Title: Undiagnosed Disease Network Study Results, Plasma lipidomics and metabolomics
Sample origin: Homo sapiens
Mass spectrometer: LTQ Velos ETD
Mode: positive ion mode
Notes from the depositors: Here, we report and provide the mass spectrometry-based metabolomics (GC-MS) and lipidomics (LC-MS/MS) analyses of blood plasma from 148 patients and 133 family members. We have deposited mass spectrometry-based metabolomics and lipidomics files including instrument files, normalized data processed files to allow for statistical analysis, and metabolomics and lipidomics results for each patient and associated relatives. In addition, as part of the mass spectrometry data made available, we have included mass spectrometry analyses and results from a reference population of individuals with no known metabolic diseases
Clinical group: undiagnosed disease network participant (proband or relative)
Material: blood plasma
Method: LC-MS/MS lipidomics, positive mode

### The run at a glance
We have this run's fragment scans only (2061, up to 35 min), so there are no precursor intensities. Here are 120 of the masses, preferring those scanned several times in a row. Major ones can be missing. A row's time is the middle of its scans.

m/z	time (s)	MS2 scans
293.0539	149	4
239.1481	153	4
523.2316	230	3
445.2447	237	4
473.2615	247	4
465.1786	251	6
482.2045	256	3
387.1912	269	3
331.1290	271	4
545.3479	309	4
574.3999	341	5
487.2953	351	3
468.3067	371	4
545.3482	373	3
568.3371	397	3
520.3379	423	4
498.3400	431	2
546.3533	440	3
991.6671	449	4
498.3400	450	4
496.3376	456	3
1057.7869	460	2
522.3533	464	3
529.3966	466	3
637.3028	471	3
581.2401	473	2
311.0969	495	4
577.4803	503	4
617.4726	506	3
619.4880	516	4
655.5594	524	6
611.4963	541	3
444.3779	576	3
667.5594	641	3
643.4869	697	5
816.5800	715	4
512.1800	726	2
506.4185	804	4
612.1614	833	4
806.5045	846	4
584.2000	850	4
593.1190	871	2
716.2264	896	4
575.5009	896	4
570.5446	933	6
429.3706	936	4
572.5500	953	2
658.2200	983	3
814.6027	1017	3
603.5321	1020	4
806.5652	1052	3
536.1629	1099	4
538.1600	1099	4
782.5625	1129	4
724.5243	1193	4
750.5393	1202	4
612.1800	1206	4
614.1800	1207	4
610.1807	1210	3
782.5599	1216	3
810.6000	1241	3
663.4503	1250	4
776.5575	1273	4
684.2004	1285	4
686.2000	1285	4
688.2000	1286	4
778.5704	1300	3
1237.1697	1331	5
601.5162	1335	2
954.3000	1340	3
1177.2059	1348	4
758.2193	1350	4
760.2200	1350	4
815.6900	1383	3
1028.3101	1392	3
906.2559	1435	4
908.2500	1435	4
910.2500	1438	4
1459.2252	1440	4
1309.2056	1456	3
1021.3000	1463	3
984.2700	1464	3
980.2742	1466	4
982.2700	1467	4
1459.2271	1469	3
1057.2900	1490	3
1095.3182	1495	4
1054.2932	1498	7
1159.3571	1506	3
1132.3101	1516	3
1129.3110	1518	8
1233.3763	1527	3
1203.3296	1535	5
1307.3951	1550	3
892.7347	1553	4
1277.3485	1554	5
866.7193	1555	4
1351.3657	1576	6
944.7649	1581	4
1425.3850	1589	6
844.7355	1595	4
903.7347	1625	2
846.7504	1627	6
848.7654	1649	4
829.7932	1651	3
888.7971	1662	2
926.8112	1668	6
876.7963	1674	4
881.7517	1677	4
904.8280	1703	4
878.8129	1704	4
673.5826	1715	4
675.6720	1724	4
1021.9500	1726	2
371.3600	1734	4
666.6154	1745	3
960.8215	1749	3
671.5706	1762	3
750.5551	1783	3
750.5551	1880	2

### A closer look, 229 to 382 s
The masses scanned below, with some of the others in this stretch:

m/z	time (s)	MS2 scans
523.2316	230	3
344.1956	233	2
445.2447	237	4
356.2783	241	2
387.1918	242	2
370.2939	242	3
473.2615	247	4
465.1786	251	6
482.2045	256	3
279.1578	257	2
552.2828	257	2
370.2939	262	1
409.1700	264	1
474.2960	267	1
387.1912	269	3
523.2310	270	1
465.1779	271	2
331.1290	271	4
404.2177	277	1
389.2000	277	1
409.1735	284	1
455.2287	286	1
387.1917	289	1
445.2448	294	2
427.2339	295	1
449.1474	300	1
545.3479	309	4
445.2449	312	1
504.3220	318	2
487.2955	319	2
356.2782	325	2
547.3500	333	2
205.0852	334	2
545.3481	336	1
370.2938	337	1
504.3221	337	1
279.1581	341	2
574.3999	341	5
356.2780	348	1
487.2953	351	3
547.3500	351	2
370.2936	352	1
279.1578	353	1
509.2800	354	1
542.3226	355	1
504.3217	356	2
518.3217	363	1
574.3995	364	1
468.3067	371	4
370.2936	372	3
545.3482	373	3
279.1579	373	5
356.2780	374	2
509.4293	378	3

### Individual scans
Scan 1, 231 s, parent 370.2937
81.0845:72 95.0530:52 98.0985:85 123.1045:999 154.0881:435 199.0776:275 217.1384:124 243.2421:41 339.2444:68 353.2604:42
Ion formula probably C21H40NO4+. A better scan would help confirm this. Estimated probability 0.75.

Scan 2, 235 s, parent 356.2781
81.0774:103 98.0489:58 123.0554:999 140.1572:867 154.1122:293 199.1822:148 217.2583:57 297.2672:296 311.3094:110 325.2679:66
Ion formula probably C20H38NO4+. A better scan would help confirm this.

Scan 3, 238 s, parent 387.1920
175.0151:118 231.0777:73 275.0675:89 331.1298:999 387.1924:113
Neutral losses: C4H8 to 331.1298. Ranked ion formulas (unconfirmed): C19H32O6P+ 0.15.

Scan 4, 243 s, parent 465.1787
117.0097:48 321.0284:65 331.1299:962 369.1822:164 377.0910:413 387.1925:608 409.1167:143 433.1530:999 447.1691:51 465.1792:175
Neutral losses: CH4O to 433.1530, C4H8 to 409.1167. Ranked ion formulas (unconfirmed): C20H35O8P2+ 0.39.

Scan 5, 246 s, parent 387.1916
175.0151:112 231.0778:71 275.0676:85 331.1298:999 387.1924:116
Neutral losses: C4H8 to 331.1298. Ranked ion formulas (unconfirmed): C19H32O6P+ 0.39.

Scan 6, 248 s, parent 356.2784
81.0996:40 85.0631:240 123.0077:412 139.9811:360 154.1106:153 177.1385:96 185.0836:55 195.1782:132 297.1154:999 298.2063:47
Ion formula probably C20H38NO4+. A better scan would help confirm this. Some main peaks are unassigned, so the spectrum may be mixed.

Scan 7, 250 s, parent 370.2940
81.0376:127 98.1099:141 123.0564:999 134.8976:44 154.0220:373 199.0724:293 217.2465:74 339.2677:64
Ion formula probably C21H40NO4+. A better scan would help confirm this. Some main peaks are unassigned, so the spectrum may be mixed.

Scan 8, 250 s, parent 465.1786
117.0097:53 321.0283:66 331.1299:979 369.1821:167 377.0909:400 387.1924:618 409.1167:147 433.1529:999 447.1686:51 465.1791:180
Neutral losses: CH4O to 433.1529, C4H8 to 409.1167. Ranked ion formulas (unconfirmed): C20H35O8P2+ 0.37.

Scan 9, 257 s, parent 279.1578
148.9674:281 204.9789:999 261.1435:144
Ion formula probably C16H23O4+. A better scan would help confirm this. Some main peaks are unassigned, so the spectrum may be mixed.

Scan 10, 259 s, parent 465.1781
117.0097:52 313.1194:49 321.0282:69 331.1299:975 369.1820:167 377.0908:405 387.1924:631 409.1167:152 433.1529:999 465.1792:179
Neutral losses: CH4O to 433.1529, C4H8 to 409.1167. Ranked ion formulas (unconfirmed): C20H35O8P2+ 0.58. Top candidate: [M+H]+ of C20H34O8P2. If C20H35O8P2+: peaks explained: 433.1529 C19H31O7P2+, 409.1167 C16H27O8P2+, 377.0908 C15H23O7P2+, 369.1820 C19H30O5P+, 321.0282 C11H15O7P2+, 313.1194 C15H22O5P+.

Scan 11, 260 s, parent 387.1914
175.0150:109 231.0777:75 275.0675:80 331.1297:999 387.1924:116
Neutral losses: C4H8 to 331.1297. Ranked ion formulas (unconfirmed): C19H32O6P+ 0.50. Top candidate: [M+H]+ of C19H31O6P. If C19H32O6P+: peaks explained: 331.1297 C15H24O6P+, 275.0675 C11H16O6P+, 231.0777 C10H16O4P+, 175.0150 C6H8O4P+.

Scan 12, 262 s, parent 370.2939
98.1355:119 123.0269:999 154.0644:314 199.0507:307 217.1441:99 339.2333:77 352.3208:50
Ion formula probably C21H40NO4+. A better scan would help confirm this. Some main peaks are unassigned, so the spectrum may be mixed.

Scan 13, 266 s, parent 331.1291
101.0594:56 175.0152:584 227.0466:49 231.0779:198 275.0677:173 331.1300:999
Ion formula probably C15H24O6P+. Estimated probability 0.50.
Possible structures for C15H23O6P [M+H]+ (probability):
- CCCCOP(=O)(OCC1(CO)COC1)Oc1ccccc1 (in silico) (15%)
- not listed (85%)
Annotated peaks:
- 101.0594 C5H9O2+
- 175.0152 C6H8O4P+
- 227.0466 C10H12O4P+
- 231.0779 C10H16O4P+
- 275.0677 C11H16O6P+
- 331.1300 C15H24O6P+ precursor

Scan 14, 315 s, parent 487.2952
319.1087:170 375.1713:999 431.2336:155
Tentatively CC(C)(C)c1cc2c(c(C(C)(C)C)c1)OP(=O)(O)Oc1c(cc(C(C)(C)C)cc1C(C)(C)C)C2 (C29H43O4P, [M+H]+). Estimated probability 0.53.
Possible structures for C29H43O4P [M+H]+ (probability):
- CC(C)(C)c1cc2c(c(C(C)(C)C)c1)OP(=O)(O)Oc1c(cc(C(C)(C)C)cc1C(C)(C)C)C2 (53%)
- CC(C)(C)c1ccc2c(C(C)(C)C)c1Cc1c(C(C)(C)C)ccc(c1C(C)(C)C)OP(=O)(O)O2 (4%)
- COP1(=O)Oc2c(cc(C(C)(C)C)cc2C(C)(C)C)-c2cc(C(C)(C)C)cc(C(C)(C)C)c2O1 (4%)
- CC(C)(C)c1cc2c(c(C(C)(C)C)c1)Cc1c(cc(C(C)(C)C)cc1C(C)(C)C)OP(=O)(O)O2 (4%)
- not listed (35%)
Annotated peaks:
- 319.1087 C17H20O4P+
- 375.1713 C21H28O4P+
- 431.2336 C25H36O4P+

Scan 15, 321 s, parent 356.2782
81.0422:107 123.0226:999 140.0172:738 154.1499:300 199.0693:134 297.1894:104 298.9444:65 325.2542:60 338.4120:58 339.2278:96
Ion formula probably C20H38NO4+. A better scan would help confirm this.

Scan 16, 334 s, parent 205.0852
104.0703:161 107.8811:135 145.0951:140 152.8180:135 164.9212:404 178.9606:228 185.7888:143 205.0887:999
Ion formula probably C12H13O3+. A better scan would help confirm this.

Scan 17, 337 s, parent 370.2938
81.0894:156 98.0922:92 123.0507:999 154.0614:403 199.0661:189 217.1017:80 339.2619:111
Ion formula probably C21H40NO4+. A better scan would help confirm this.

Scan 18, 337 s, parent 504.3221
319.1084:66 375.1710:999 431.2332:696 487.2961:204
Ion formula probably C29H47NO4P+. Estimated probability 0.59.
Possible structures for C29H43O4P [M+NH4]+ (probability):
- CC(C)(C)c1cc2c(c(C(C)(C)C)c1)OP(=O)(O)Oc1c(cc(C(C)(C)C)cc1C(C)(C)C)C2 (47%)
- not listed (53%)
Annotated peaks:
- 319.1084 C17H20O4P+
- 375.1710 C21H28O4P+
- 431.2332 C25H36O4P+
- 487.2961 C29H44O4P+

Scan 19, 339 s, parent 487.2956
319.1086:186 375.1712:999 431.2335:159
Tentatively CC(C)(C)c1cc2c(c(C(C)(C)C)c1)OP(=O)(O)Oc1c(cc(C(C)(C)C)cc1C(C)(C)C)C2 (C29H43O4P, [M+H]+). Estimated probability 0.54.
Possible structures for C29H43O4P [M+H]+ (probability):
- CC(C)(C)c1cc2c(c(C(C)(C)C)c1)OP(=O)(O)Oc1c(cc(C(C)(C)C)cc1C(C)(C)C)C2 (54%)
- CC(C)(C)c1ccc2c(C(C)(C)C)c1Cc1c(C(C)(C)C)ccc(c1C(C)(C)C)OP(=O)(O)O2 (4%)
- COP1(=O)Oc2c(cc(C(C)(C)C)cc2C(C)(C)C)-c2cc(C(C)(C)C)cc(C(C)(C)C)c2O1 (4%)
- CC(C)(C)c1cc2c(c(C(C)(C)C)c1)Cc1c(cc(C(C)(C)C)cc1C(C)(C)C)OP(=O)(O)O2 (4%)
- not listed (34%)
Annotated peaks:
- 319.1086 C17H20O4P+
- 375.1712 C21H28O4P+
- 431.2335 C25H36O4P+

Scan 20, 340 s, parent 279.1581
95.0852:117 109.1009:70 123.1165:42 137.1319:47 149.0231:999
[M+H]+ of C16H22O4; a weak lead is Dibutyl phthalate, CCCCOC(=O)c1ccccc1C(=O)OCCCC or something close to it. Estimated probability 0.50.
Annotated peaks:
- 95.0852 C7H11+
- 109.1009 C8H13+
- 123.1165 C9H15+
- 137.1319 C10H17+
- 149.0231 C8H5O3+

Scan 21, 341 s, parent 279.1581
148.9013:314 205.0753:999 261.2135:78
The ion is C16H23O4+. A better scan would help confirm this. Some main peaks are unassigned, so the spectrum may be mixed.

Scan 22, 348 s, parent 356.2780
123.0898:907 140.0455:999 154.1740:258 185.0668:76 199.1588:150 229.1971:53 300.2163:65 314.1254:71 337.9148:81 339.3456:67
Ion formula probably C20H38NO4+. A better scan would help confirm this.

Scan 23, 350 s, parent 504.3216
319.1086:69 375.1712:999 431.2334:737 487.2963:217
Appears at about the same time as scan 19, and together they fit one molecule, C29H43O4P, as [M+H]+ there and [M+NH4]+ here. So this ion is probably C29H47NO4P+.
Possible structures for C29H43O4P [M+NH4]+ (probability):
- CC(C)(C)c1cc2c(c(C(C)(C)C)c1)OP(=O)(O)Oc1c(cc(C(C)(C)C)cc1C(C)(C)C)C2 (47%)
- not listed (53%)
Annotated peaks:
- 319.1086 C17H20O4P+
- 375.1712 C21H28O4P+
- 431.2334 C25H36O4P+
- 487.2963 C29H44O4P+

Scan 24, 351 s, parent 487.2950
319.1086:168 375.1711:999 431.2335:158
Tentatively CC(C)(C)c1cc2c(c(C(C)(C)C)c1)OP(=O)(O)Oc1c(cc(C(C)(C)C)cc1C(C)(C)C)C2 (C29H43O4P, [M+H]+). Estimated probability 0.54.
Possible structures for C29H43O4P [M+H]+ (probability):
- CC(C)(C)c1cc2c(c(C(C)(C)C)c1)OP(=O)(O)Oc1c(cc(C(C)(C)C)cc1C(C)(C)C)C2 (54%)
- CC(C)(C)c1ccc2c(C(C)(C)C)c1Cc1c(C(C)(C)C)ccc(c1C(C)(C)C)OP(=O)(O)O2 (4%)
- COP1(=O)Oc2c(cc(C(C)(C)C)cc2C(C)(C)C)-c2cc(C(C)(C)C)cc(C(C)(C)C)c2O1 (4%)
- CC(C)(C)c1cc2c(c(C(C)(C)C)c1)Cc1c(cc(C(C)(C)C)cc1C(C)(C)C)OP(=O)(O)O2 (4%)
- not listed (34%)
Annotated peaks:
- 319.1086 C17H20O4P+
- 375.1711 C21H28O4P+
- 431.2335 C25H36O4P+

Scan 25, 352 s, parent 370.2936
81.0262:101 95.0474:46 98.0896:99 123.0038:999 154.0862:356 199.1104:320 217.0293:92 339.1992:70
Ion formula probably C21H40NO4+.

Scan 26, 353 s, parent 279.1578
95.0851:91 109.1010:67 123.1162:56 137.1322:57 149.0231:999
[M+H]+ of C16H22O4; a weak lead is Dibutyl phthalate, CCCCOC(=O)c1ccccc1C(=O)OCCCC or something close to it. Estimated probability 0.51. Likely class: Benzene and substituted derivatives.
Annotated peaks:
- 95.0851 C7H11+
- 109.1010 C8H13+
- 123.1162 C9H15+
- 137.1322 C10H17+
- 149.0231 C8H5O3+

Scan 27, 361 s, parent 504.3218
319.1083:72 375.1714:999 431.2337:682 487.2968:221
This mass peaks at the same time as that of scan 19, and the two masses fit one molecule, C29H43O4P, as [M+H]+ there and [M+NH4]+ here. So this ion is probably C29H47NO4P+.
Possible structures for C29H43O4P [M+NH4]+ (probability):
- CC(C)(C)c1cc2c(c(C(C)(C)C)c1)OP(=O)(O)Oc1c(cc(C(C)(C)C)cc1C(C)(C)C)C2 (47%)
- not listed (53%)
Annotated peaks:
- 319.1083 C17H20O4P+
- 375.1714 C21H28O4P+
- 431.2337 C25H36O4P+
- 487.2968 C29H44O4P+

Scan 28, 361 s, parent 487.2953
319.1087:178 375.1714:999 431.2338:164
Tentatively CC(C)(C)c1cc2c(c(C(C)(C)C)c1)OP(=O)(O)Oc1c(cc(C(C)(C)C)cc1C(C)(C)C)C2 (C29H43O4P, [M+H]+). Estimated probability 0.53.
Possible structures for C29H43O4P [M+H]+ (probability):
- CC(C)(C)c1cc2c(c(C(C)(C)C)c1)OP(=O)(O)Oc1c(cc(C(C)(C)C)cc1C(C)(C)C)C2 (53%)
- CC(C)(C)c1ccc2c(C(C)(C)C)c1Cc1c(C(C)(C)C)ccc(c1C(C)(C)C)OP(=O)(O)O2 (4%)
- COP1(=O)Oc2c(cc(C(C)(C)C)cc2C(C)(C)C)-c2cc(C(C)(C)C)cc(C(C)(C)C)c2O1 (4%)
- CC(C)(C)c1cc2c(c(C(C)(C)C)c1)Cc1c(cc(C(C)(C)C)cc1C(C)(C)C)OP(=O)(O)O2 (4%)
- not listed (35%)
Annotated peaks:
- 319.1087 C17H20O4P+
- 375.1714 C21H28O4P+
- 431.2338 C25H36O4P+

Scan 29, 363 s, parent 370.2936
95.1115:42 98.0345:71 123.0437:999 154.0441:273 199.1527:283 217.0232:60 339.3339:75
Ion formula probably C21H40NO4+. Estimated probability 0.77.
Annotated peaks:
- 123.0437 C7H7O2+

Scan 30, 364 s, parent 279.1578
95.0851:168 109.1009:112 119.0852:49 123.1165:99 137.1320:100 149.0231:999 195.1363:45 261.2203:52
Ion C16H23O4+, likely [M+H]+ of C16H22O4; structure open. Estimated probability 0.99.
Annotated peaks:
- 95.0851 C7H11+
- 109.1009 C8H13+
- 119.0852 C9H11+
- 123.1165 C9H15+
- 137.1320 C10H17+
- 149.0231 C8H5O3+

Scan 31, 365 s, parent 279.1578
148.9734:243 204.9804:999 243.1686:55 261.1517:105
The ion is C16H23O4+. A better scan would help confirm this. Some main peaks are unassigned, so the spectrum may be mixed.

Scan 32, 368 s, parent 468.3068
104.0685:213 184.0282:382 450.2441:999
Ion formula probably C22H47NO7P+. A better scan would help confirm this. Some main peaks are unassigned, so the spectrum may be mixed.

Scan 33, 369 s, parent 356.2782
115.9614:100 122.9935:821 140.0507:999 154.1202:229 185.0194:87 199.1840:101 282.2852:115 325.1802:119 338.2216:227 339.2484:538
Ion formula probably C20H38NO4+. A better scan would help confirm this.

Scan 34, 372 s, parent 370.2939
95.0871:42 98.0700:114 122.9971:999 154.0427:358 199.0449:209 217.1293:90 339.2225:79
Ion formula probably C21H40NO4+. A better scan would help confirm this.

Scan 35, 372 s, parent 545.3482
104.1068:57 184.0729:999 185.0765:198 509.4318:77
Ion formula probably C31H50N2O4P+. This ion alone may not settle the call. Estimated probability 0.59.
Annotated peaks:
- 104.1068 C5H14NO+
- 184.0729 C5H15NO4P+

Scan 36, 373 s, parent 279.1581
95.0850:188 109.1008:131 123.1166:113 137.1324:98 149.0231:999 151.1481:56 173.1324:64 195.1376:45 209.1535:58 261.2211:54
Ion C16H23O4+, likely [M+H]+ of C16H22O4; structure open. Estimated probability 0.94.
Annotated peaks:
- 95.0850 C7H11+
- 109.1008 C8H13+
- 123.1166 C9H15+
- 137.1324 C10H17+
- 149.0231 C8H5O3+
- 151.1481 C11H19+
- 173.1324 C13H17+
- 195.1376 C12H19O2+
- 209.1535 C13H21O2+

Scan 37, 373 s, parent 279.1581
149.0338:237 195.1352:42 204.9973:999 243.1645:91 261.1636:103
The ion is C16H23O4+. A better scan would help confirm this. Some main peaks are unassigned, so the spectrum may be mixed.

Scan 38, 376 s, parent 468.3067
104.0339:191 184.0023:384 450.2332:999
The ion is C22H47NO7P+. A better scan would help confirm this. Some main peaks are unassigned, so the spectrum may be mixed.

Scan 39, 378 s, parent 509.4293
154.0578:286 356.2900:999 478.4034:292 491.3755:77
Ranked ion formulas (unconfirmed): C30H57N2O4+ 0.08.

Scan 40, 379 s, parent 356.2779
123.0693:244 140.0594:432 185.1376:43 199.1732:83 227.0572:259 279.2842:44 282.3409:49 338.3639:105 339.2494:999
Ion formula probably C20H38NO4+. A better scan would help confirm this.

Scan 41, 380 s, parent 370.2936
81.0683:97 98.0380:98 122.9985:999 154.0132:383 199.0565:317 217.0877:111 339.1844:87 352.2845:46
Ion formula probably C21H40NO4+. Some main peaks are unassigned, so the spectrum may be mixed.

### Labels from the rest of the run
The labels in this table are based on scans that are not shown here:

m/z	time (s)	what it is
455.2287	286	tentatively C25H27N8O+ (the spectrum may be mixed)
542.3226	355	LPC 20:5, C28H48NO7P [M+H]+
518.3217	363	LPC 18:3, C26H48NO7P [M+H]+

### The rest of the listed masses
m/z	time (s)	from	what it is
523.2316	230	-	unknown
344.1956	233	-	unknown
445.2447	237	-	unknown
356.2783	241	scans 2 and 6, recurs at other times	tentatively C20H38NO4+ (perhaps background, or a peak's tail)
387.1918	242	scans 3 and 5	unknown
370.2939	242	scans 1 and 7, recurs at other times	tentatively C21H40NO4+ (perhaps background, or a peak's tail)
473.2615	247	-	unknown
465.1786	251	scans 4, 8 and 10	unknown
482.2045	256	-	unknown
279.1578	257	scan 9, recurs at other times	tentatively C16H23O4+ (the spectrum may be mixed) (perhaps background, or a peak's tail)
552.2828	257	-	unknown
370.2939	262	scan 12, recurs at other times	tentatively C21H40NO4+ (the spectrum may be mixed) (perhaps background, or a peak's tail)
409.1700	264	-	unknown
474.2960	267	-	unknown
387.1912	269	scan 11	unknown
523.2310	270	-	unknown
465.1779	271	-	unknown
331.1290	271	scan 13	tentatively C15H24O6P+
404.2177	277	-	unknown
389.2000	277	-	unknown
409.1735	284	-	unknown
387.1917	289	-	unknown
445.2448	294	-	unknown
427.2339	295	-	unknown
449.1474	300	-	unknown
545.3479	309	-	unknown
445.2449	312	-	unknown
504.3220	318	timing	probably [M+NH4]+ of the molecule that gives 487.2955 (C29H43O4P), usually a lab contaminant
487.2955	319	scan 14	tentatively CC(C)(C)c1cc2c(c(C(C)(C)C)c1)OP(=O)(O)Oc1c(cc(C(C)(C)C)cc1C(C)(C)C)C2, C29H43O4P [M+H]+, usually a lab contaminant
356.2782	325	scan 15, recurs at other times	tentatively C20H38NO4+ (perhaps background, or a peak's tail)
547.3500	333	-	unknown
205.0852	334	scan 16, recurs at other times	tentatively C12H13O3+ (perhaps background, or a peak's tail)
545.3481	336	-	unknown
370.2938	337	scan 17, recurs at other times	tentatively C21H40NO4+ (perhaps background, or a peak's tail)
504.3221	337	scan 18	tentatively C29H47NO4P+
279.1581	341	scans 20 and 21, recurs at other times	tentatively Dibutyl phthalate or an isomer, C16H22O4 [M+H]+, usually a lab contaminant (perhaps background, or a peak's tail)
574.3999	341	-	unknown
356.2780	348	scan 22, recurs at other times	tentatively C20H38NO4+ (perhaps background, or a peak's tail)
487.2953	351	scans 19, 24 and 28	tentatively CC(C)(C)c1cc2c(c(C(C)(C)C)c1)OP(=O)(O)Oc1c(cc(C(C)(C)C)cc1C(C)(C)C)C2, C29H43O4P [M+H]+, usually a lab contaminant
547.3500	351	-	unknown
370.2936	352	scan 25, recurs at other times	tentatively C21H40NO4+ (perhaps background, or a peak's tail)
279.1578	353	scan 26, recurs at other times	tentatively Dibutyl phthalate or an isomer, C16H22O4 [M+H]+, usually a lab contaminant (perhaps background, or a peak's tail)
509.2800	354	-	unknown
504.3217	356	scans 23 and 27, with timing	probably [M+NH4]+ of the molecule that gives 487.2953 (C29H43O4P), usually a lab contaminant
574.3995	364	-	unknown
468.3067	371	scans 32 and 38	tentatively C22H47NO7P+ (the spectrum may be mixed)
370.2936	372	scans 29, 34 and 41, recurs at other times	tentatively C21H40NO4+ (perhaps background, or a peak's tail)
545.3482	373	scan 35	tentatively C31H50N2O4P+
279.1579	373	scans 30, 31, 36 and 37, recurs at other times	probably C16H22O4 [M+H]+ (perhaps background, or a peak's tail)
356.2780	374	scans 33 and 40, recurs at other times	tentatively C20H38NO4+ (perhaps background, or a peak's tail)
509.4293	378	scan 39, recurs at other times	unknown (perhaps background, or a peak's tail)

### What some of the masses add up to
- At 319 s, 2 masses probably come from one molecule, tentatively CC(C)(C)c1cc2c(c(C(C)(C)C)c1)OP(=O)(O)Oc1c(cc(C(C)(C)C)cc1C(C)(C)C)C2 (C29H43O4P), usually a lab contaminant: 487.2955 [M+H]+ and 504.3220 [M+NH4]+.
- At 351 s, 2 masses probably come from one molecule, tentatively CC(C)(C)c1cc2c(c(C(C)(C)C)c1)OP(=O)(O)Oc1c(cc(C(C)(C)C)cc1C(C)(C)C)C2 (C29H43O4P), usually a lab contaminant: 487.2953 [M+H]+ and 504.3217 [M+NH4]+.